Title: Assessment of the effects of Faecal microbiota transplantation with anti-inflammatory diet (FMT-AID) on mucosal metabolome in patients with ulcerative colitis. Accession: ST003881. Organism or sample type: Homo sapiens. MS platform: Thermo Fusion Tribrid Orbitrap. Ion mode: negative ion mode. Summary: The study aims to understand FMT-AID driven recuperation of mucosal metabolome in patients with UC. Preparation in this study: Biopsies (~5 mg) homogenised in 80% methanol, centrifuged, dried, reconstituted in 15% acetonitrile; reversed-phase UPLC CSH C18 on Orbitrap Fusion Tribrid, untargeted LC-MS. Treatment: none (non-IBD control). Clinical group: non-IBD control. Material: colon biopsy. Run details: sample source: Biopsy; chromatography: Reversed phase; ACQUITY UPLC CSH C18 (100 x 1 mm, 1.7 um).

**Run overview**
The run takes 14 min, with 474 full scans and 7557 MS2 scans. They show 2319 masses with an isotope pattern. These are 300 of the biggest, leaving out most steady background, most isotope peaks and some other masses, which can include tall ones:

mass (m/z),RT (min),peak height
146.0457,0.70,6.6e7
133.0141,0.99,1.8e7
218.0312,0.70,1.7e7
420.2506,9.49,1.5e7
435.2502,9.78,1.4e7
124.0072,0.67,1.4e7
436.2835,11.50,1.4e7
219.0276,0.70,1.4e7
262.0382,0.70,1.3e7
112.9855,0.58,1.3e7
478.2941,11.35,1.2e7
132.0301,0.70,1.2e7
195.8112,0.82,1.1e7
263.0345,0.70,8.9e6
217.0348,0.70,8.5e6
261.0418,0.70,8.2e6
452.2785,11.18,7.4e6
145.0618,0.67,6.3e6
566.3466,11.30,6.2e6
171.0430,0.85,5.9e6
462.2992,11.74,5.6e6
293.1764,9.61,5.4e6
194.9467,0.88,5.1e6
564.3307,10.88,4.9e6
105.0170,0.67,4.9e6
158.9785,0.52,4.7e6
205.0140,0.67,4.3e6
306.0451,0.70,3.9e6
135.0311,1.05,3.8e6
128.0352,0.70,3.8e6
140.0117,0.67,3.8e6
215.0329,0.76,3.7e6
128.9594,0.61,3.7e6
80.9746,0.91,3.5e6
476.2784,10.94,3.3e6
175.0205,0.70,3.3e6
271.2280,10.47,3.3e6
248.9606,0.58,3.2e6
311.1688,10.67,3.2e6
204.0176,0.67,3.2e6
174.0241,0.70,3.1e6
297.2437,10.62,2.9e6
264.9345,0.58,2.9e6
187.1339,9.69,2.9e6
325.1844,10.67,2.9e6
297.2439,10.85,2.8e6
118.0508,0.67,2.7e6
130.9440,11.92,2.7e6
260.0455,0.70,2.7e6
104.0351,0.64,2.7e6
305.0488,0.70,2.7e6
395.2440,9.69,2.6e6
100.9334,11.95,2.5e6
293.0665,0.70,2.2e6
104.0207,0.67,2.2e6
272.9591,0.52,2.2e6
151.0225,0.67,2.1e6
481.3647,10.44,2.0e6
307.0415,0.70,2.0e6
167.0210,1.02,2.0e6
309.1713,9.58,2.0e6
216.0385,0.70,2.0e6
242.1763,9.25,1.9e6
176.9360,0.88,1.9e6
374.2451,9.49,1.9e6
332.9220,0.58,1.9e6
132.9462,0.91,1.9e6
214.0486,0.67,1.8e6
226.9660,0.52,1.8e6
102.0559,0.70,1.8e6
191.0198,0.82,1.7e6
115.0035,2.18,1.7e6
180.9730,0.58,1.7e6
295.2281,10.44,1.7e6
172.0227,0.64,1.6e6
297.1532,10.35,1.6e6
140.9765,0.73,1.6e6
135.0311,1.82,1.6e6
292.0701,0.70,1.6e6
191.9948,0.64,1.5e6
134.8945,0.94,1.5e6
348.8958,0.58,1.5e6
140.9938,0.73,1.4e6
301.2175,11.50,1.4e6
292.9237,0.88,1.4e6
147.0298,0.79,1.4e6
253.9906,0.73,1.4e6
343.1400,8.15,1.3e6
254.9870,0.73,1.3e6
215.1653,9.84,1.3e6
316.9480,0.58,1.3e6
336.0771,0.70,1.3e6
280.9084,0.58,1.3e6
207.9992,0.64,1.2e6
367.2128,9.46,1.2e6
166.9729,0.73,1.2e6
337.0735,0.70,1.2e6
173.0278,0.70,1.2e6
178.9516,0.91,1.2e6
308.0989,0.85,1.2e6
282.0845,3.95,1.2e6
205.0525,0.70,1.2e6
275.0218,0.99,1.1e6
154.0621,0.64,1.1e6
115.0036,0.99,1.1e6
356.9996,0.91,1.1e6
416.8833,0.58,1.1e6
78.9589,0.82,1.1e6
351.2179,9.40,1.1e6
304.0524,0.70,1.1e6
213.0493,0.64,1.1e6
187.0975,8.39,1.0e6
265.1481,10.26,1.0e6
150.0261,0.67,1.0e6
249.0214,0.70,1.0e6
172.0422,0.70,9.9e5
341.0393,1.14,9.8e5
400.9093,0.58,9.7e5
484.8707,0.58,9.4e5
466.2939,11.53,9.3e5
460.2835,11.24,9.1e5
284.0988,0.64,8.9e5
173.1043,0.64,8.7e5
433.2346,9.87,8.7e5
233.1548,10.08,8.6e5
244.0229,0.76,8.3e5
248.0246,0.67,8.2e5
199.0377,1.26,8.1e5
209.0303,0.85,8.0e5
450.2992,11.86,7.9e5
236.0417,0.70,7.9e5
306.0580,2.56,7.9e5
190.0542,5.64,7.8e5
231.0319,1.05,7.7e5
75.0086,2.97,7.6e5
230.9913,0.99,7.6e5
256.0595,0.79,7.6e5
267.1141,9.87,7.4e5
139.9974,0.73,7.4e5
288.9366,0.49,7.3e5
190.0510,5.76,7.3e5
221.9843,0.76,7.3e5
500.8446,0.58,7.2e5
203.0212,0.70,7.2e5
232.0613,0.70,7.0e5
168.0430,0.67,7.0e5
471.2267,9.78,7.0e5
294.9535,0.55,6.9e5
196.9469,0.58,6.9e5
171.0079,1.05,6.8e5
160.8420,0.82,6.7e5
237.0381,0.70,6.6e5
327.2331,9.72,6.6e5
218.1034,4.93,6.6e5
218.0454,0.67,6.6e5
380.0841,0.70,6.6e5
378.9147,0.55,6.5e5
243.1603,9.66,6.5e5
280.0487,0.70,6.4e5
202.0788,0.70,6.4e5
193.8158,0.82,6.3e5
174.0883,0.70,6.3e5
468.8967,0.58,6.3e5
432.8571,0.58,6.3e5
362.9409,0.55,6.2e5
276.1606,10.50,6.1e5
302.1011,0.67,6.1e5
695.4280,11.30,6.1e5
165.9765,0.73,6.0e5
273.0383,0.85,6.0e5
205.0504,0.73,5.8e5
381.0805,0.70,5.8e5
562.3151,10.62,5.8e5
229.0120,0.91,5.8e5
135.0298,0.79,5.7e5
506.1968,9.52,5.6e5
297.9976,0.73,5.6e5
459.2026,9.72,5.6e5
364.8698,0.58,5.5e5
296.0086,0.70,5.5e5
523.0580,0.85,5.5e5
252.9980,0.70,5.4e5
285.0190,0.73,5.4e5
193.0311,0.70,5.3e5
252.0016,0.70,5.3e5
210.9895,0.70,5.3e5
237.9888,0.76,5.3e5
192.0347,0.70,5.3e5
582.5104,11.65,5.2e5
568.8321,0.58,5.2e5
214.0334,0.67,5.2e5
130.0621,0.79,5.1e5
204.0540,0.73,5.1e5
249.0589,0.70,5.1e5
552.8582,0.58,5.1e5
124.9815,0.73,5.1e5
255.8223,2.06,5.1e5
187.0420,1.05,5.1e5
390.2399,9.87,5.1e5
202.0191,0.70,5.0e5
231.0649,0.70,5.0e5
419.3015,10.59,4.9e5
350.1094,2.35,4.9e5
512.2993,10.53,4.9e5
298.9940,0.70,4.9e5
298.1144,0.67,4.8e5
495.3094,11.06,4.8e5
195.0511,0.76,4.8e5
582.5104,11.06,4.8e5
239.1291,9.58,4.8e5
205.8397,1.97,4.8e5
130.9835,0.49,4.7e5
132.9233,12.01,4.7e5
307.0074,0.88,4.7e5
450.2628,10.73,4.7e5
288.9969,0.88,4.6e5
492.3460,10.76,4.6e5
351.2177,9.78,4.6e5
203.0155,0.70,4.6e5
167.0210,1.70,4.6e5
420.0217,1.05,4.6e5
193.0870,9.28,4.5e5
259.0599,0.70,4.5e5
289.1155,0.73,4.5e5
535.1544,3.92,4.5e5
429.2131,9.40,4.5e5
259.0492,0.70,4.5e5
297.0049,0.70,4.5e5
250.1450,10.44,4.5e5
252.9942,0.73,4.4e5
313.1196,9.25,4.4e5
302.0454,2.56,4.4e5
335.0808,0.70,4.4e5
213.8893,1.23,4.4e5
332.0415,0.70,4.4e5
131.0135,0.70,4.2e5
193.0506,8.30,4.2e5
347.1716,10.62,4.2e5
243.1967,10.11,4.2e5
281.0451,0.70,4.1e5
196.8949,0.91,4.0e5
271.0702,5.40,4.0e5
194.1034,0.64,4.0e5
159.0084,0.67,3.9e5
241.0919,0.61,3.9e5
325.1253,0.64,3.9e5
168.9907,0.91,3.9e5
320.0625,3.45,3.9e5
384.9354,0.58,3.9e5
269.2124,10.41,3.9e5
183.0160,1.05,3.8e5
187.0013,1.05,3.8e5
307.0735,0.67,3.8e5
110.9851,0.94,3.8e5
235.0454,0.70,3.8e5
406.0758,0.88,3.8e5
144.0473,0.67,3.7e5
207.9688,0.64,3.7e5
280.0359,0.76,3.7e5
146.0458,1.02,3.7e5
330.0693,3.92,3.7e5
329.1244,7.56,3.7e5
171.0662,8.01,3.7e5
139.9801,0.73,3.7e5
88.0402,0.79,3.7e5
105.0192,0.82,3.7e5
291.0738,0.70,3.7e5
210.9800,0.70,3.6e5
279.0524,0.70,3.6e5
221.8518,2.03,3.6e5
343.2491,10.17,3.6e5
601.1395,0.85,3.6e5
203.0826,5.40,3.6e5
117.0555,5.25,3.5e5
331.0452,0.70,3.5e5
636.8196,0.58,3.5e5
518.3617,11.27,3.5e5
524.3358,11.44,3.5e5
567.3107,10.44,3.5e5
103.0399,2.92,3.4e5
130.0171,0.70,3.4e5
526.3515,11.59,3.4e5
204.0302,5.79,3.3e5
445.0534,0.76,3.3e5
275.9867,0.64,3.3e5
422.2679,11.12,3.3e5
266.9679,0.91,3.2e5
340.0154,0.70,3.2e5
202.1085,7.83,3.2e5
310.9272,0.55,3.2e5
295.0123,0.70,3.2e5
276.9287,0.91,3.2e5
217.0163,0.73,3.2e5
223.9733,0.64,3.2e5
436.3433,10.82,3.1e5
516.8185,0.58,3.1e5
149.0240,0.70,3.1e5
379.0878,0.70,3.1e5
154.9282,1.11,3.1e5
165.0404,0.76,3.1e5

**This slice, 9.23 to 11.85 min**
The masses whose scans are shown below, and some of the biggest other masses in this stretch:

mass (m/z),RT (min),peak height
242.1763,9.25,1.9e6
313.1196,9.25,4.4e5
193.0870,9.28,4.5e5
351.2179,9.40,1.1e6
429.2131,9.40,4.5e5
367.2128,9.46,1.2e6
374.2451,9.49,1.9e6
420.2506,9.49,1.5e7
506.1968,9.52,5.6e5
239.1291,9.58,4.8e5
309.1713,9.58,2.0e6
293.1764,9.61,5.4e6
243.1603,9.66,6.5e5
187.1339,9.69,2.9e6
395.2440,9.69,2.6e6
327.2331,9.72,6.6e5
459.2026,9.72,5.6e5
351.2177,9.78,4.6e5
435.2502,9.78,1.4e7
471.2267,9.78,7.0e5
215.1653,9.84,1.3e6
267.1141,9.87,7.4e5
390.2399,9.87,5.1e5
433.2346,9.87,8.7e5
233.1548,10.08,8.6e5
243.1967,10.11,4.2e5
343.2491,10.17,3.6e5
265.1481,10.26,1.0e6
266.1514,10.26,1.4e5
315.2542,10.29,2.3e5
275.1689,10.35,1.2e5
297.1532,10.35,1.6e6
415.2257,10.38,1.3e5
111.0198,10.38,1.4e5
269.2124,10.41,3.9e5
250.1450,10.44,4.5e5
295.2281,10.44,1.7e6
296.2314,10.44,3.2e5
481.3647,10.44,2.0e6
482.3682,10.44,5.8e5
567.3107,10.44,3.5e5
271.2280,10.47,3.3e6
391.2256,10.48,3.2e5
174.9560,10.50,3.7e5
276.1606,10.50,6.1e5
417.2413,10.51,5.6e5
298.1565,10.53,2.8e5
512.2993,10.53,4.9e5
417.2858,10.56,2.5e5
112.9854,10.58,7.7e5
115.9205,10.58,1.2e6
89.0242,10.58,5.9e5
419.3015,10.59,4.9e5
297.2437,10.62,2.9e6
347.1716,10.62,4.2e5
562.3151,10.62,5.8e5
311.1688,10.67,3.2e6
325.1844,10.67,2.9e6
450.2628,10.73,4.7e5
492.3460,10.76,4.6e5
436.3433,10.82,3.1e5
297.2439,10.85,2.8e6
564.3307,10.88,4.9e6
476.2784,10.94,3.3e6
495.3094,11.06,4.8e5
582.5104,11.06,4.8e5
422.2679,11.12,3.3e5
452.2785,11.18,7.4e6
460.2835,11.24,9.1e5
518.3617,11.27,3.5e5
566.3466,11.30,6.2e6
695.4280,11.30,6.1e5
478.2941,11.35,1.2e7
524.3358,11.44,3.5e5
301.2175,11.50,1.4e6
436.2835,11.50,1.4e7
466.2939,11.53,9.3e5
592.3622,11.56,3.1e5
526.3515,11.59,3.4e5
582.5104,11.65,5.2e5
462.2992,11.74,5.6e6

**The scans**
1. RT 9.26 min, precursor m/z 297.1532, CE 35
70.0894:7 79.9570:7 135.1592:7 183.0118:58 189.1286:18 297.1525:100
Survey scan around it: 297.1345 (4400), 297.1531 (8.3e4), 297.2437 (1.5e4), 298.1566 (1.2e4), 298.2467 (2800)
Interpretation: Likely formula C16H26O3S ([M-H]-, ion C16H25O3S-).
Peak formulas, by exact mass:
- 183.0118 = C8H7O3S-
- 189.1286 = C13H17O-
- 297.1525 = C16H25O3S- (precursor)
Candidates for C16H26O3S [M-H]-, with the chance of each:
- 4-decan-3-ylbenzenesulfonic acid, CCCCCCCC(CC)c1ccc(S(=O)(=O)O)cc1, p=0.28
- C10-LAS, CCCCCCC(CCC)c1ccc(S(=O)(=O)O)cc1, p=0.07
- 4-decan-5-ylbenzenesulfonic acid, CCCCCC(CCCC)c1ccc(S(=O)(=O)O)cc1, p=0.04
- none of these, p=0.61

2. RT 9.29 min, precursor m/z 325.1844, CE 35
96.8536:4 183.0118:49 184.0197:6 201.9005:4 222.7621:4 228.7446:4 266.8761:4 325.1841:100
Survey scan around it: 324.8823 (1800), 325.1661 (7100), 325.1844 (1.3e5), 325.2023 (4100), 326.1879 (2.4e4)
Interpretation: Tentatively Dodecylbenzenesulfonic acid, CCCCCCCCCCCCc1ccc(S(=O)(=O)O)cc1 or a related isomer (C18H30O3S, [M-H]-). Likely class: Benzene and substituted derivatives.
Peak formulas, by exact mass:
- 183.0118 = C8H7O3S-
- 184.0197 = C8H8O3S-•
- 325.1841 = C18H29O3S- (precursor)

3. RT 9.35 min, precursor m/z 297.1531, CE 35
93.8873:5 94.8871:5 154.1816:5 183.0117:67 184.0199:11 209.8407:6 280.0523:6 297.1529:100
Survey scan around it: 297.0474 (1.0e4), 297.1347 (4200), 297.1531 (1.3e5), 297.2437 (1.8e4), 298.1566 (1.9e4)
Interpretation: Likely formula C16H26O3S ([M-H]-, ion C16H25O3S-). Likely class: Benzene and substituted derivatives. This scan alone may not settle the call.
Peak formulas, by exact mass:
- 183.0117 = C8H7O3S-
- 184.0199 = C8H8O3S-•
- 297.1529 = C16H25O3S- (precursor)

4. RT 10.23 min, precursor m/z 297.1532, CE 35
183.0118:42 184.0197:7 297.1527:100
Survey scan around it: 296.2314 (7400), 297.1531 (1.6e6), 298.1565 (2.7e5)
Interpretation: Likely formula C16H26O3S ([M-H]-, ion C16H25O3S-). Likely class: Benzene and substituted derivatives.
Peak formulas, by exact mass:
- 183.0118 = C8H7O3S-
- 184.0197 = C8H8O3S-•
- 297.1527 = C16H25O3S- (precursor)
Candidates for C16H26O3S [M-H]-, with the chance of each:
- 4-decan-3-ylbenzenesulfonic acid, CCCCCCCC(CC)c1ccc(S(=O)(=O)O)cc1, p=0.19
- 4-decan-2-ylbenzenesulfonic acid, CCCCCCCCC(C)c1ccc(S(=O)(=O)O)cc1, p=0.07
- 4-decylbenzenesulfonic acid, CCCCCCCCCCc1ccc(S(=O)(=O)O)cc1, p=0.05
- 4-decan-5-ylbenzenesulfonic acid, CCCCCC(CCCC)c1ccc(S(=O)(=O)O)cc1, p=0.04
- C10-LAS, CCCCCCC(CCC)c1ccc(S(=O)(=O)O)cc1, p=0.04
- none of these, p=0.61

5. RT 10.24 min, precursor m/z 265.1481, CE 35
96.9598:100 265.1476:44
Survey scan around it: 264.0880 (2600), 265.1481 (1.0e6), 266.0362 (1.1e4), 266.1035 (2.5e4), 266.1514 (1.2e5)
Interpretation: [M-H]- of C12H26O4S; probably Dodecyl sulfate, CCCCCCCCCCCCOS(=O)(=O)O or a near isomer. Likely class: Organic sulfuric acids and derivatives.
Peak formulas, by exact mass:
- 96.9598 = HO4S-
- 265.1476 = C12H25O4S- (precursor)

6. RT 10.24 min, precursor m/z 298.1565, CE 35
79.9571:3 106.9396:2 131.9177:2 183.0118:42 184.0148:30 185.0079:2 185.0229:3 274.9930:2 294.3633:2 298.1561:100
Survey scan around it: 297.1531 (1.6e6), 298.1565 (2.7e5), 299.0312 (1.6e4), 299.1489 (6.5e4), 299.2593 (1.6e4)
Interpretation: Likely formula C16H26O3S ([M-H]-, ion C16H25O3S-). What was isolated is the M+1 isotope of that ion.

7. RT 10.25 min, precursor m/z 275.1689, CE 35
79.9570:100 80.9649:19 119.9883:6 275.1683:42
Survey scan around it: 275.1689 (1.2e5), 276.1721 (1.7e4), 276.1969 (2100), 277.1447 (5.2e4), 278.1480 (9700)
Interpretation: Likely formula C14H28O3S ([M-H]-, ion C14H27O3S-).
Peak formulas, by exact mass:
- 80.9649 = HO3S-
- 275.1683 = C14H27O3S- (precursor)
Candidates for C14H28O3S [M-H]-, with the chance of each:
- tetradec-1-ene-1-sulfonic acid, CCCCCCCCCCCCC=CS(=O)(=O)O, p=0.44
- none of these, p=0.56

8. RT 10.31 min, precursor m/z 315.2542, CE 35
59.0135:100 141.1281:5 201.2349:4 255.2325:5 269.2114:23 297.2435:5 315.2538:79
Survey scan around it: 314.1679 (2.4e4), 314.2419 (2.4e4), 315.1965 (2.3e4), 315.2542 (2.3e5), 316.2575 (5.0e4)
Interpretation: The ion is C18H35O4-. Possibly formed in the source.
Peak formulas, by exact mass:
- 59.0135 = C2H3O2-
- 141.1281 = C9H17O-
- 255.2325 = C16H31O2- loss of C2H4O2
- 269.2114 = C16H29O3- loss of C2H6O
- 297.2435 = C18H33O3- loss of H2O
- 315.2538 = C18H35O4- (precursor)

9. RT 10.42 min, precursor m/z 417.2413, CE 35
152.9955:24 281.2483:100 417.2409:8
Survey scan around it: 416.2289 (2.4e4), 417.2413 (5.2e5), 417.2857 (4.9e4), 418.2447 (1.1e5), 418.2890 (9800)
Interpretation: Tentatively CPA(18:1(9Z)/0:0), CCCCCCCCC=CCCCCCCCC(=O)OCC1COP(=O)(O)O1 or a related isomer (C21H39O6P, [M-H]-). Likely class: Glycerophospholipids.
Peak formulas, by exact mass:
- 152.9955 = C3H6O5P-
- 281.2483 = C18H33O2-
- 417.2409 = C21H38O6P- (precursor)

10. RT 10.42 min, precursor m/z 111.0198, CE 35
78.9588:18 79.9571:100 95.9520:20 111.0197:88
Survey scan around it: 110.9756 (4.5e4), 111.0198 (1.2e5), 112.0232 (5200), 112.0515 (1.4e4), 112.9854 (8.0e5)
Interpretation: Likely inorganic or metal-containing ion.

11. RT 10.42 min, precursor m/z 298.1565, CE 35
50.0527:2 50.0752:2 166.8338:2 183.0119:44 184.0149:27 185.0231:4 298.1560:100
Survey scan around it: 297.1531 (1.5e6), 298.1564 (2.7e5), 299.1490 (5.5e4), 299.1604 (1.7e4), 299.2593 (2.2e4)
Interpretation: Likely formula C16H26O3S ([M-H]-, ion C16H25O3S-). What was isolated is the M+1 isotope of that ion.

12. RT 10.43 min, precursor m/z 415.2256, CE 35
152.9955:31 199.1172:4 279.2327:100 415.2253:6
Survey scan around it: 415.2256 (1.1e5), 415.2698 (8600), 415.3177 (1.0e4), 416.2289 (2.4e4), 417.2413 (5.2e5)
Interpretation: Tentatively CPA(18:2(9Z,12Z)/0:0), CCCCCC=CCC=CCCCCCCCC(=O)OCC1COP(=O)(O)O1 or a related isomer (C21H37O6P, [M-H]-).
Peak formulas, by exact mass:
- 152.9955 = C3H6O5P-
- 279.2327 = C18H31O2-
- 415.2253 = C21H36O6P- (precursor)

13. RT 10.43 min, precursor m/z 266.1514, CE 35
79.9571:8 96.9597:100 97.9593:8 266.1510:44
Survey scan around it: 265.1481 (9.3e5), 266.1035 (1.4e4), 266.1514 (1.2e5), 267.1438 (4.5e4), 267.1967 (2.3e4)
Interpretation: [M-H]- of C12H26O4S; probably Dodecyl sulfate, CCCCCCCCCCCCOS(=O)(=O)O or a near isomer. Likely class: Organic sulfuric acids and derivatives. What was isolated is the M+1 isotope of that ion.

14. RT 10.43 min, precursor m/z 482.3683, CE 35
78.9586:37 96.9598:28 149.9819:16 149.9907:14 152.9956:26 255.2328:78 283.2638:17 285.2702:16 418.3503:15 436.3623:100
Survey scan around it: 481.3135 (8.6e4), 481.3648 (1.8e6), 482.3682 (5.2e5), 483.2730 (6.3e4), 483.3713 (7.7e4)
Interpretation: Precursor loses CH2O2 to 436.3623, CH2O2 + H2O to 418.3503. No confident formula. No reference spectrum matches.

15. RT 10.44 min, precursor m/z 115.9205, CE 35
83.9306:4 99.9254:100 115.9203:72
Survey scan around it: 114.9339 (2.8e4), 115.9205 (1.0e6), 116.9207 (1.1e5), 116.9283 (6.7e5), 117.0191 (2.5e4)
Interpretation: Likely inorganic or metal-containing ion. This scan alone may not settle the call.

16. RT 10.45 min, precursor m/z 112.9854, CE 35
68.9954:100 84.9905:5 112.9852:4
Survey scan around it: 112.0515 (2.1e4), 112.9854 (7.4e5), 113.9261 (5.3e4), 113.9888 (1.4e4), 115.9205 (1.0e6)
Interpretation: Best ion formula, uncertain: C2F3O2-.
Peak formulas, by exact mass:
- 68.9954 = CF3- loss of CO2
- 84.9905 = CF3O- loss of CO
- 112.9852 = C2F3O2- (precursor)
Candidates for C2HF3O2 [M-H]-, with the chance of each:
- Trifluoroacetic acid, O=C(O)C(F)(F)F, p=0.49
- none of these, p=0.51

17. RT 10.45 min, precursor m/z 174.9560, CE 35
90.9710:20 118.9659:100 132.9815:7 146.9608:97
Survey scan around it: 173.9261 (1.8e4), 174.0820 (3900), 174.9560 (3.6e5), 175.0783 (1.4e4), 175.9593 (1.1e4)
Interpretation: Likely calcium adduct ion: CaC3H3O6-.

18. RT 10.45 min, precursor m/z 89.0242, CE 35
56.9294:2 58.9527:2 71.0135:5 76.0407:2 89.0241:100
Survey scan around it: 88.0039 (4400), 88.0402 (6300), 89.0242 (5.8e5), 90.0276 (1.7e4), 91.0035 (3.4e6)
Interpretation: The ion is C3H5O3-. This scan alone may not settle the call.

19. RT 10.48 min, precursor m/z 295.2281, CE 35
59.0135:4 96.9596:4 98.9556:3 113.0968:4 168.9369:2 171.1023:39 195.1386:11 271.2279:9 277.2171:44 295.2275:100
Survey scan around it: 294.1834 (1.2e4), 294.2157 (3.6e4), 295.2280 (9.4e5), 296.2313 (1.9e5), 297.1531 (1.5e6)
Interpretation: Tentatively the lipid FA 18:2;O (C18H32O3, [M-H]-).
Peak formulas, by exact mass:
- 59.0135 = C2H3O2-
- 113.0968 = C7H13O-
- 171.1023 = C9H15O3-
- 195.1386 = C12H19O2-
- 277.2171 = C18H29O2- loss of H2O
- 295.2275 = C18H31O3- (precursor)

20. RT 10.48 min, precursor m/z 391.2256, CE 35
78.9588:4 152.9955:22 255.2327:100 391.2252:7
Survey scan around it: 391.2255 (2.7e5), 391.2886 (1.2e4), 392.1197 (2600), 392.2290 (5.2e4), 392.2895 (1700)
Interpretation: Tentatively CPA(16:0/0:0), CCCCCCCCCCCCCCCC(=O)OCC1COP(=O)(O)O1 or a related isomer (C19H37O6P, [M-H]-). Likely class: Glycerophospholipids.
Peak formulas, by exact mass:
- 78.9588 = O3P-
- 152.9955 = C3H6O5P-
- 255.2327 = C16H31O2-
- 391.2252 = C19H36O6P- (precursor)

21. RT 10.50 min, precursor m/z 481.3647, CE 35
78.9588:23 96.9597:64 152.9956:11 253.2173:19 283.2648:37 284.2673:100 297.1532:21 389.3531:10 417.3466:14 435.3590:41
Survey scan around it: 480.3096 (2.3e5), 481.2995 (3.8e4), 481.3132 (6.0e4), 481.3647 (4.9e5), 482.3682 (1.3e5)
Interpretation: Precursor loses CH2O2 to 435.3590, CH2O2 + H2O to 417.3466. No confident formula. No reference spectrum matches.

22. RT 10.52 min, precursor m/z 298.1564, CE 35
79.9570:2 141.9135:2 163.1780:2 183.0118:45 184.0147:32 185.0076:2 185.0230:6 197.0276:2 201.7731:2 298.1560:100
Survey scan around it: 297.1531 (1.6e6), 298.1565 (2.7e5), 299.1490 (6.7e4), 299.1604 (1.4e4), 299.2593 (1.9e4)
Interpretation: Likely formula C16H26O3S ([M-H]-, ion C16H25O3S-). What was isolated is the M+1 isotope of that ion.

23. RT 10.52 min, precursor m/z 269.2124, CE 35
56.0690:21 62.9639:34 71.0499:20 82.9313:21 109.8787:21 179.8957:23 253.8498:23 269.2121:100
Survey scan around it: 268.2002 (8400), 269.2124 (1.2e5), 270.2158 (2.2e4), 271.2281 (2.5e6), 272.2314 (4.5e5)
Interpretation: Best ion formula, uncertain: C16H29O3-. Much of the strong signal is not assigned to this ion.

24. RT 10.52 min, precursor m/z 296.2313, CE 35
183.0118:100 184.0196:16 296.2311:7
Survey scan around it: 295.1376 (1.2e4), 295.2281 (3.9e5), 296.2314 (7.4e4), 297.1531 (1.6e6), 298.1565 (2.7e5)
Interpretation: Best ion formula, uncertain: C18H31O3-. What was isolated is the M+1 isotope of that ion.

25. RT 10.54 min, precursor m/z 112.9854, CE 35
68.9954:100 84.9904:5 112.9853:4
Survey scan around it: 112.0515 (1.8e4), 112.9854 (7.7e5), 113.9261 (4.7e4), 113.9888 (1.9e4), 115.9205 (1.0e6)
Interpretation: [M-H]- of C2HF3O2, probably Trifluoroacetic acid, O=C(O)C(F)(F)F.
Peak formulas, by exact mass:
- 68.9954 = CF3- loss of CO2
- 84.9904 = CF3O- loss of CO
- 112.9853 = C2F3O2- (precursor)
Candidates for C2HF3O2 [M-H]-, with the chance of each:
- Trifluoroacetic acid, O=C(O)C(F)(F)F, p=0.81
- none of these, p=0.19

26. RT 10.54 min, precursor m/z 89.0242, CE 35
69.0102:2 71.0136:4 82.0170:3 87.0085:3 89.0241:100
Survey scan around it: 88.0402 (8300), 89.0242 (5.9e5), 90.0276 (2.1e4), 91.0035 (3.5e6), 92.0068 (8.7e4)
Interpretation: Best ion formula, uncertain: C3H5O3-. Possibly formed in the source.

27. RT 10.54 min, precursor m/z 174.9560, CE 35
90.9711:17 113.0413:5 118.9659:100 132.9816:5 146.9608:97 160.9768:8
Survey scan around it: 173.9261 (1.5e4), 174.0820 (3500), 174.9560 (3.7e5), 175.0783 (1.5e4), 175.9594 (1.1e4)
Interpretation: Likely calcium adduct ion: CaC3H3O6-.

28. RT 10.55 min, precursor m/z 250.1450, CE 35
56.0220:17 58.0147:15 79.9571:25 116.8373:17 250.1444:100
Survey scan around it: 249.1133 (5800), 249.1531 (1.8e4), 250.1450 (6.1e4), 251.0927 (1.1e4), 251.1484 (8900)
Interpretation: The ion is C14H20NO3-. This scan alone may not settle the call.

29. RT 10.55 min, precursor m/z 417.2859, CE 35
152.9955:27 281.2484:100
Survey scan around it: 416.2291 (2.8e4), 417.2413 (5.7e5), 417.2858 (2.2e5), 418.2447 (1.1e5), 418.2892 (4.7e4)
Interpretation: Best ion formula, uncertain: C22H41O7-. This scan alone may not settle the call. The spectrum may be mixed.
Peak formulas, by exact mass:
- 281.2484 = C18H33O2-

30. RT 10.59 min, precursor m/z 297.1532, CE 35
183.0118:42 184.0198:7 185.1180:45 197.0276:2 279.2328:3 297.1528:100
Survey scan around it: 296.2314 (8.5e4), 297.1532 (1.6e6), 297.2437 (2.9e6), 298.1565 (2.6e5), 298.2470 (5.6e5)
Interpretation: Likely formula C16H26O3S ([M-H]-, ion C16H25O3S-). The spectrum may be mixed.
Peak formulas, by exact mass:
- 183.0118 = C8H7O3S-
- 184.0198 = C8H8O3S-•
- 185.1180 = C10H17O3-
- 197.0276 = C9H9O3S-
- 297.1528 = C16H25O3S- (precursor)
Candidates for C16H26O3S [M-H]-, with the chance of each:
- 4-decylbenzenesulfonic acid, CCCCCCCCCCc1ccc(S(=O)(=O)O)cc1, p=0.35
- 4-decan-3-ylbenzenesulfonic acid, CCCCCCCC(CC)c1ccc(S(=O)(=O)O)cc1, p=0.05
- none of these, p=0.60

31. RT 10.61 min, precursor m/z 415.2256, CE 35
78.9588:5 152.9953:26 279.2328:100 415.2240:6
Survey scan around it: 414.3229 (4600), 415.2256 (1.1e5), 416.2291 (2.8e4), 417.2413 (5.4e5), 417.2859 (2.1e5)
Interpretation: Tentatively CPA(18:2(9Z,12Z)/0:0), CCCCCC=CCC=CCCCCCCCC(=O)OCC1COP(=O)(O)O1 or a related isomer (C21H37O6P, [M-H]-).
Peak formulas, by exact mass:
- 78.9588 = O3P-
- 152.9953 = C3H6O5P-
- 279.2328 = C18H31O2-
- 415.2240 = C21H36O6P- (precursor)

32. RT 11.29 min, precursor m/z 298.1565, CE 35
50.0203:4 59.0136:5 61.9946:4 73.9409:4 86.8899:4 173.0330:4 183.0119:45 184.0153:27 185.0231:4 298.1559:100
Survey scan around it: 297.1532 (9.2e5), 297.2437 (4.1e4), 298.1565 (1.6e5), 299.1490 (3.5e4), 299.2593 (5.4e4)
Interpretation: Likely formula C16H26O3S ([M-H]-, ion C16H25O3S-). What was isolated is the M+1 isotope of that ion.

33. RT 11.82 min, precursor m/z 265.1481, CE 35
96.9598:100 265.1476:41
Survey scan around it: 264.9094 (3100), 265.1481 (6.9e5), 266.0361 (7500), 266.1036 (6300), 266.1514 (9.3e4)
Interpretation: [M-H]- of C12H26O4S: Dodecyl sulfate, CCCCCCCCCCCCOS(=O)(=O)O, or an isomer much like it.
Peak formulas, by exact mass:
- 96.9598 = HO4S-
- 265.1476 = C12H25O4S- (precursor)

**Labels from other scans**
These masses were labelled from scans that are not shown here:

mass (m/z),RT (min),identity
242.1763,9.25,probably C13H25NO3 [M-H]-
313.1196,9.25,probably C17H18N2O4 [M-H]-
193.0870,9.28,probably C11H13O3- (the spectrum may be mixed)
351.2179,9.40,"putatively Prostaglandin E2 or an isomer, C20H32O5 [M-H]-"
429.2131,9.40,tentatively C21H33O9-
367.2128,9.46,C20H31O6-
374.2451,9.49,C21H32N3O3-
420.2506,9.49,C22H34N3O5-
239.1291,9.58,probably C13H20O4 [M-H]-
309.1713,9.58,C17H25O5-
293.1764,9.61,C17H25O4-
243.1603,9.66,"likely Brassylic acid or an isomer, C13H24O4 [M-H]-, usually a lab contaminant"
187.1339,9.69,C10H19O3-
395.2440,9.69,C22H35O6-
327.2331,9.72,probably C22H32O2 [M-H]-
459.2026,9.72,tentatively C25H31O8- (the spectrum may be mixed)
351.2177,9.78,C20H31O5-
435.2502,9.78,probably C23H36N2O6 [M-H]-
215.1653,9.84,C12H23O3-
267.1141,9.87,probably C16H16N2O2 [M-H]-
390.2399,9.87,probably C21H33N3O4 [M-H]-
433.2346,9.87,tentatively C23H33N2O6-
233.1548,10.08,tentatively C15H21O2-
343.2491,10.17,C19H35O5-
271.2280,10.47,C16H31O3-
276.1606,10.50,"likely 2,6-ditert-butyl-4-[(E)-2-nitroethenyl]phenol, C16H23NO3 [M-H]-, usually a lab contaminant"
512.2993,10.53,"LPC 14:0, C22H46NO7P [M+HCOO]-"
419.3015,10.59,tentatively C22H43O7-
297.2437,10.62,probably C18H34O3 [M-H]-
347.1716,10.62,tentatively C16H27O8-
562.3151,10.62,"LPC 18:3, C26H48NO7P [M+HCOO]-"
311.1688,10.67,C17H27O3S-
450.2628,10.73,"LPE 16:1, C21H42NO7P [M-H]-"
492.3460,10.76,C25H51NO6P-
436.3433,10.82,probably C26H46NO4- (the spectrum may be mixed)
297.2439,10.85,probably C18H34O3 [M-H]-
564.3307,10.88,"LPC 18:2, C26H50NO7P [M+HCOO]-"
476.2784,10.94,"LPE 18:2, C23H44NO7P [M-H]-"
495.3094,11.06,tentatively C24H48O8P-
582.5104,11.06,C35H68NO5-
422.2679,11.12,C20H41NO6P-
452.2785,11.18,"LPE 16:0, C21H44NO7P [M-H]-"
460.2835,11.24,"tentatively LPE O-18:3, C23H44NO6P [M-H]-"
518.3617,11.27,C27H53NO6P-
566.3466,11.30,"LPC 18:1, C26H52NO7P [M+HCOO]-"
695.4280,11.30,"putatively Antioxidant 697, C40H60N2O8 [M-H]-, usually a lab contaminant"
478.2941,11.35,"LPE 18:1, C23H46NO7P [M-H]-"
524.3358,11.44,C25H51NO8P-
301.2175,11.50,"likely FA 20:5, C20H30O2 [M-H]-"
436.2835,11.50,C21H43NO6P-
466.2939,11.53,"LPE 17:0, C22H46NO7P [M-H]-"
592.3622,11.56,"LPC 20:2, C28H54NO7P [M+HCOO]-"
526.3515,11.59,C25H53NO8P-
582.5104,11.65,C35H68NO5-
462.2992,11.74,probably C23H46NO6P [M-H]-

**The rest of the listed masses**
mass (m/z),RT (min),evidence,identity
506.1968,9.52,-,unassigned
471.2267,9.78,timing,probably [M+Cl]- of the molecule that gives 435.2502 (C23H36N2O6)
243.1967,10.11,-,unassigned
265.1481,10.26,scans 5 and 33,"likely Dodecyl sulfate or an isomer, C12H26O4S [M-H]-, usually a lab contaminant"
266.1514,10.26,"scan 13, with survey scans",probably an isotope peak of 265.1481
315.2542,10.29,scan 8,C18H35O4-
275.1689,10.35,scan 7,probably C14H28O3S [M-H]-
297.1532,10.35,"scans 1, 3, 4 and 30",probably C16H26O3S [M-H]-
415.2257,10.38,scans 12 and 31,"tentatively CPA(18:2(9Z,12Z)/0:0) or an isomer, C21H37O6P [M-H]-"
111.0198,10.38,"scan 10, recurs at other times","probably an inorganic or metal-containing ion (perhaps background, or a peak's tail)"
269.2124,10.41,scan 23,tentatively C16H29O3- (the spectrum may be mixed)
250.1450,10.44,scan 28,probably C14H20NO3-
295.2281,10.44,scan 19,"tentatively FA 18:2;O, C18H32O3 [M-H]-"
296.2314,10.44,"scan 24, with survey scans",probably an isotope peak of 295.2281
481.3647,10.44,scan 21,unassigned
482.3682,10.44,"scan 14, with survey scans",probably an isotope peak of 481.3647
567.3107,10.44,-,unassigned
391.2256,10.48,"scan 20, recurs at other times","tentatively CPA(16:0/0:0) or an isomer, C19H37O6P [M-H]- (perhaps background, or a peak's tail)"
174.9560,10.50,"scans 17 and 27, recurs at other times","probably a calcium adduct ion (perhaps background, or a peak's tail)"
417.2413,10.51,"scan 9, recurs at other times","tentatively CPA(18:1(9Z)/0:0) or an isomer, C21H39O6P [M-H]- (perhaps background, or a peak's tail)"
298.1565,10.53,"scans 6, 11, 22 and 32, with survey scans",probably an isotope peak of 297.1532
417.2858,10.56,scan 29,tentatively C22H41O7- (the spectrum may be mixed)
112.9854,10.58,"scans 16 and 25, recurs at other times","likely Trifluoroacetic acid, C2HF3O2 [M-H]-, usually a lab contaminant (perhaps background, or a peak's tail)"
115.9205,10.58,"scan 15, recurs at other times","probably an inorganic or metal-containing ion (perhaps background, or a peak's tail)"
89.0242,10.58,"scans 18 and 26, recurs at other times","probably C3H5O3- (perhaps background, or a peak's tail)"
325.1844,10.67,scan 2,"tentatively Dodecylbenzenesulfonic acid or an isomer, C18H30O3S [M-H]-, usually a lab contaminant"

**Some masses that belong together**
- At 9.78 min, 2 masses probably come from one molecule, C23H36N2O6: 435.2502 [M-H]- and 471.2267 [M+Cl]-.